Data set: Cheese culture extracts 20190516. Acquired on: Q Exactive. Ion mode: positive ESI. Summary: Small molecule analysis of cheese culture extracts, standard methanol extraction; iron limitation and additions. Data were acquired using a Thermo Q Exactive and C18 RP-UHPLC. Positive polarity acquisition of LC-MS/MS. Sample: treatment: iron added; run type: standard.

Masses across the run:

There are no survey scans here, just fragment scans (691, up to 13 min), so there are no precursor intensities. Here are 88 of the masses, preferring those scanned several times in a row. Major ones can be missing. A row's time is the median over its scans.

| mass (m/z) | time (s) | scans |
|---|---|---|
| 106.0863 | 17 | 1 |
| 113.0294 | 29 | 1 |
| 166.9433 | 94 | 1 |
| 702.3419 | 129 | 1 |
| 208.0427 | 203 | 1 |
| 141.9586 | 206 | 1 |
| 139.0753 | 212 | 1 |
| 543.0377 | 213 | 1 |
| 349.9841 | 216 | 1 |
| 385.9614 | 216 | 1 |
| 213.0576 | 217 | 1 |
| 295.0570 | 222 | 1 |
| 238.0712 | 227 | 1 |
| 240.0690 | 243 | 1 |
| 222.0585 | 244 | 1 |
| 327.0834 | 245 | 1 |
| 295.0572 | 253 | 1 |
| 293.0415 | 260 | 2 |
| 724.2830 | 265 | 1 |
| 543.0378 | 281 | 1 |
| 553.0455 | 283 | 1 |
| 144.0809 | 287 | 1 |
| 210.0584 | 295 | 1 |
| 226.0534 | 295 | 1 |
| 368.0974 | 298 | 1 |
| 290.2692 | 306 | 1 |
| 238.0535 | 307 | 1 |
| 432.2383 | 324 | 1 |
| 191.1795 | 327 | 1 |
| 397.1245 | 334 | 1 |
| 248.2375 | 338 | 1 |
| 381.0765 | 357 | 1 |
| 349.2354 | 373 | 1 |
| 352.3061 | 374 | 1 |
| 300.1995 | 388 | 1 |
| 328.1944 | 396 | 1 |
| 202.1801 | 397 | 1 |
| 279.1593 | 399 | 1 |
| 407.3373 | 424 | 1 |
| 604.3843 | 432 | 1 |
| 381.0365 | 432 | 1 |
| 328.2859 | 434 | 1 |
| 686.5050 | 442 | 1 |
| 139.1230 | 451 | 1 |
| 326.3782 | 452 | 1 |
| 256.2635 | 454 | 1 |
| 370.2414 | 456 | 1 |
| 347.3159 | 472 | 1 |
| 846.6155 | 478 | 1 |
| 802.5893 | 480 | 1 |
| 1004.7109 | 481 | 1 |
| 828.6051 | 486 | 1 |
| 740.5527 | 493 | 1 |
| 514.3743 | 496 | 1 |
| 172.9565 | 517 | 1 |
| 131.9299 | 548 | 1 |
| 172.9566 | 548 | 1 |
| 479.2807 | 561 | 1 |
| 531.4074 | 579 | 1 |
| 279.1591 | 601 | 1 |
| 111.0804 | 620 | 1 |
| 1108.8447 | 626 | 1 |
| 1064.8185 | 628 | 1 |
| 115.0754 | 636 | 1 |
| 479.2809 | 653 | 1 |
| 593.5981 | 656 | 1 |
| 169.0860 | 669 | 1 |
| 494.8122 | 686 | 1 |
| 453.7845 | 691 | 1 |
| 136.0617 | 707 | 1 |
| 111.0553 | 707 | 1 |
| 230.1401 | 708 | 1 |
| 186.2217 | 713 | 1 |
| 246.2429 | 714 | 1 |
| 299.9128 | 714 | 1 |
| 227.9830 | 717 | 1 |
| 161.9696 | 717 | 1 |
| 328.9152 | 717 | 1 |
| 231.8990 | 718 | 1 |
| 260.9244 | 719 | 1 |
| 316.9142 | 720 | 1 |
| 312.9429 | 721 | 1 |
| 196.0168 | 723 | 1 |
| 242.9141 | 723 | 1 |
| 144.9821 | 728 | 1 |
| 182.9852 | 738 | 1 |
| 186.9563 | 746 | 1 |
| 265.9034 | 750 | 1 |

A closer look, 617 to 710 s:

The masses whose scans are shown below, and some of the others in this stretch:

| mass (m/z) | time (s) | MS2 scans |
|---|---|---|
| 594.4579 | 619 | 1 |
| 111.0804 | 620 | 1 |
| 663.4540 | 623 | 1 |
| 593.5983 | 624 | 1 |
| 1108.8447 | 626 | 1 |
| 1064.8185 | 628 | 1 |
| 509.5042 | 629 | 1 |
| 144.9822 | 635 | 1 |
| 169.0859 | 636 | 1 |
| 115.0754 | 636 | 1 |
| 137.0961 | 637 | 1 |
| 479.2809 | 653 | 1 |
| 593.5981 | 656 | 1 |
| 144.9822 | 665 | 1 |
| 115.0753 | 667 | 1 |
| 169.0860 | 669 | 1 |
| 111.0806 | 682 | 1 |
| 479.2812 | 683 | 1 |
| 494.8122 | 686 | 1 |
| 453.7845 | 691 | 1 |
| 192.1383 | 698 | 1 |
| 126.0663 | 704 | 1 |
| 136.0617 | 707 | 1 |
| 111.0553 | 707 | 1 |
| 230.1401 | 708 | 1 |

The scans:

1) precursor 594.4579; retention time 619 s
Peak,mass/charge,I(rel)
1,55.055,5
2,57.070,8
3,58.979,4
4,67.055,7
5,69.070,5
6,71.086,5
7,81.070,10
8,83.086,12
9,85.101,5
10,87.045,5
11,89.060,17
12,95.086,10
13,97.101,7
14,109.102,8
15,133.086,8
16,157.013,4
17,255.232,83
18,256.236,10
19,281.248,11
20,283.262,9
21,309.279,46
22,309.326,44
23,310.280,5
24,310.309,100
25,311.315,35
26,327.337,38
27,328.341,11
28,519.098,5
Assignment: Not annotated.

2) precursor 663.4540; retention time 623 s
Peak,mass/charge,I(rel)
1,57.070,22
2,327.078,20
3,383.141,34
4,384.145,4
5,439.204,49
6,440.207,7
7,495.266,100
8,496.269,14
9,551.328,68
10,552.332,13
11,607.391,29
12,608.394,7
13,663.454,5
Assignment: Tris(2,4-di-tert-butylphenyl)phosphate, C42H63O4P, [M+H]+, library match (level 2). SMILES CC(C)(C)c1ccc(OP(=O)(Oc2ccc(C(C)(C)C)cc2C(C)(C)C)Oc2ccc(C(C)(C)C)cc2C(C)(C)C)c(C(C)(C)C)c1. Belongs to Organic phosphoric acids and derivatives.
Annotated peaks:
- 663.454: C42H64O4P+ (precursor)
- 607.391: C38H56O4P+ (C4H8 lost)
- 551.328: C34H48O4P+
- 495.266: C30H40O4P+
- 439.204: C26H32O4P+
- 383.141: C22H24O4P+
- 327.078: C18H16O4P+

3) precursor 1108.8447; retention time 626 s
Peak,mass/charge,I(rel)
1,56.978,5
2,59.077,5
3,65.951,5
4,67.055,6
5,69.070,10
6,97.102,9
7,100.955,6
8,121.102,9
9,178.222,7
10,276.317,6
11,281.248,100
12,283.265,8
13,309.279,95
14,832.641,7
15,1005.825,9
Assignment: Unknown.

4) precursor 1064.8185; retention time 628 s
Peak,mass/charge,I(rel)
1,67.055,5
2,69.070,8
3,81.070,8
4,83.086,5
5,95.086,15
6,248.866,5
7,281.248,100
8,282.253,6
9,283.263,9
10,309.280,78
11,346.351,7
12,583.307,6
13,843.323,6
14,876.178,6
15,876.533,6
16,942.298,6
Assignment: No annotation.

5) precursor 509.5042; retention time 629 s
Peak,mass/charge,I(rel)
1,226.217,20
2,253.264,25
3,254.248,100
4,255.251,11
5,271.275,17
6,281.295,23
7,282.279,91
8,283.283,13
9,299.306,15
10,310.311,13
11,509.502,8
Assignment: [M+H]+ of C32H64N2O2; probably N-[2-(tetradecanoylamino)ethyl]hexadecanamide, CCCCCCCCCCCCCCCC(=O)NCCNC(=O)CCCCCCCCCCCCC or a near isomer.
Annotated peaks:
- 509.502: C32H65N2O2+ (precursor)
- 310.311: C20H40NO+
- 299.306: C18H39N2O+
- 282.279: C18H36NO+
- 281.295: C18H37N2+
- 271.275: C16H35N2O+
- 254.248: C16H32NO+
- 253.264: C16H33N2+
- 226.217: C14H28NO+

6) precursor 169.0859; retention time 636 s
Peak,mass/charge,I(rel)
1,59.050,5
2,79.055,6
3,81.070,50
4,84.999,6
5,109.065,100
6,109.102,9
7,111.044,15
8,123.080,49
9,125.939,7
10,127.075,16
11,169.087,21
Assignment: C9H13O3+; most likely C9H12O3 as [M+H]+. No structure assigned.
Chance of each structure for C9H12O3 [M+H]+:
- 3-methyl-2-(3-oxobutyl)-2H-furan-5-one, CC(=O)CCC1OC(=O)C=C1C, p=0.40
- 3,5-dimethyl-5-(2-oxopropyl)furan-2-one, CC(=O)CC1(C)C=C(C)C(=O)O1, p=0.10
- CC(=O)CCC1=C(C)COC1=O (in silico), p=0.05
- other, p=0.45
Annotated peaks:
- 169.087: C9H13O3+ (precursor)
- 127.075: C7H11O2+ (C2H2O lost)
- 123.080: C8H11O+ (CH2O2 lost)
- 111.044: C6H7O2+ (C3H6O lost)
- 109.065: C7H9O+ (C2H4O2 lost)
- 81.070: C6H9+ (C3H4O3 lost)
- 79.055: C6H7+ (C3H6O3 lost)
- 59.050: C3H7O+

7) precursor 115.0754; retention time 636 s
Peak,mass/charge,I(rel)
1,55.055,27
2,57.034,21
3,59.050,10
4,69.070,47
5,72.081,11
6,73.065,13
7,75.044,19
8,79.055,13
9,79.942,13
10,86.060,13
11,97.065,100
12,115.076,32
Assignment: C6H11O2+; most likely C6H10O2 as [M+H]+. No structure assigned.
Chance of each structure for C6H10O2 [M+H]+:
- Hexane-2,5-dione, CC(=O)CCC(C)=O, p=0.19
- 4-hydroxyhex-4-en-2-one, CC=C(O)CC(C)=O, p=0.08
- 1-prop-1-en-2-yloxypropan-2-one, C=C(C)OCC(C)=O, p=0.04
- other, p=0.69
Annotated peaks:
- 115.076: C6H11O2+ (precursor)
- 97.065: C6H9O+ (H2O lost)
- 79.055: C6H7+ (2 H2O lost)
- 75.044: C3H7O2+ (C3H4 lost)
- 73.065: C4H9O+ (C2H2O lost)
- 69.070: C5H9+ (CH2O2 lost)
- 59.050: C3H7O+ (C3H4O lost)
- 57.034: C3H5O+ (C3H6O lost)
- 55.055: C4H7+ (C2H4O2 lost)

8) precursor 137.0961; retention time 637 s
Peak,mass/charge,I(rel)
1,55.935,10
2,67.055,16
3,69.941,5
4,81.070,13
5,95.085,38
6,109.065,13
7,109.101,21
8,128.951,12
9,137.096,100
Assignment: Ion formula C9H13O+; adduct and structure open.
Annotated peaks:
- 137.096: C9H13O+ (precursor)
- 109.101: C8H13+ (CO lost)
- 109.065: C7H9O+ (C2H4 lost)
- 95.085: C7H11+ (C2H2O lost)
- 81.070: C6H9+ (C3H4O lost)
- 67.055: C5H7+ (C4H6O lost)

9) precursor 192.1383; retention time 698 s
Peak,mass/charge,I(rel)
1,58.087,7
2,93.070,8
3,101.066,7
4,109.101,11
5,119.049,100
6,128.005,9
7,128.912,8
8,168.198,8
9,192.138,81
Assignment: Ion formula C12H18NO+; adduct and structure open. Likely class: Benzene and substituted derivatives.
Annotated peaks:
- 192.138: C12H18NO+ (precursor)
- 119.049: C8H7O+ (C4H11N lost)
- 109.101: C8H13+ (C4H5NO lost)
- 93.070: C7H9+ (C5H9NO lost)

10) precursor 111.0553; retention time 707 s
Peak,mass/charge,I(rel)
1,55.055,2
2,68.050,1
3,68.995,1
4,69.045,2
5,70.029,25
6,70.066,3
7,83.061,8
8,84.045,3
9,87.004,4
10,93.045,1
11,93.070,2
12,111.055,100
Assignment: Ion formula C5H7N2O+; adduct and structure open.
Annotated peaks:
- 111.055: C5H7N2O+ (precursor)
- 93.045: C5H5N2+ (H2O lost)
- 84.045: C4H6NO+ (HCN lost)
- 83.061: C4H7N2+ (CO lost)
- 70.029: C3H4NO+ (C2H3N lost)
- 69.045: C3H5N2+ (C2H2O lost)
- 55.055: C4H7+ (CN2O lost)

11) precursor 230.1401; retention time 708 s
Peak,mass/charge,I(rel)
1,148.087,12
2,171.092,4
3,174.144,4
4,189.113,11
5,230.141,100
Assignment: Ion formula C12H16N5+; adduct and structure open.
Annotated peaks:
- 230.141: C12H16N5+ (precursor)
- 189.113: C10H13N4+ (C2H3N lost)
- 171.092: C11H11N2+ (CH5N3 lost)
- 148.087: C8H10N3+ (C4H6N2 lost)

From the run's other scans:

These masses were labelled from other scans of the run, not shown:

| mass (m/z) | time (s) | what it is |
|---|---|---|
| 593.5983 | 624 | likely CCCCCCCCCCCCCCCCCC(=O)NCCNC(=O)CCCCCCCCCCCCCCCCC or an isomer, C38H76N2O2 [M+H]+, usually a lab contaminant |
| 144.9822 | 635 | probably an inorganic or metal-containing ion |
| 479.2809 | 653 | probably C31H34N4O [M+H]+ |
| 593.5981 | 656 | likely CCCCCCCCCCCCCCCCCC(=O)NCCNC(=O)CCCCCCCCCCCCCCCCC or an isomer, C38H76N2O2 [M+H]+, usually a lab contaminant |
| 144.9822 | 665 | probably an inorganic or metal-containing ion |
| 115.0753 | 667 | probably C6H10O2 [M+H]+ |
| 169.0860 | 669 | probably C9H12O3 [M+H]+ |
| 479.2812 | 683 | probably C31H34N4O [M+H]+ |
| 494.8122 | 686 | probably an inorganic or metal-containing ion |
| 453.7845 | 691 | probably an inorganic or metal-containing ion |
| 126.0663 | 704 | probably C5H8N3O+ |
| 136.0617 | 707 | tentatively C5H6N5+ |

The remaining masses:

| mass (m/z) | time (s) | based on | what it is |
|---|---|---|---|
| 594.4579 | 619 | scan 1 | unknown |
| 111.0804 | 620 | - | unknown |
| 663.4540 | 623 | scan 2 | putatively Tris(2,4-di-tert-butylphenyl)phosphate, C42H63O4P [M+H]+, usually a lab contaminant |
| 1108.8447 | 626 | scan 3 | unknown |
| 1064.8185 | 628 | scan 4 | unknown |
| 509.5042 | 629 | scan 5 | likely N-[2-(tetradecanoylamino)ethyl]hexadecanamide or an isomer, C32H64N2O2 [M+H]+, usually a lab contaminant |
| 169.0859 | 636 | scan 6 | probably C9H12O3 [M+H]+ |
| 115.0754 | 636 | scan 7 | probably C6H10O2 [M+H]+ |
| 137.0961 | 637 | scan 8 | C9H13O+ |
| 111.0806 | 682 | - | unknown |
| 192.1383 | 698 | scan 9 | C12H18NO+ |
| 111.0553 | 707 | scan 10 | C5H7N2O+ |
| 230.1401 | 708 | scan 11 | C12H16N5+ |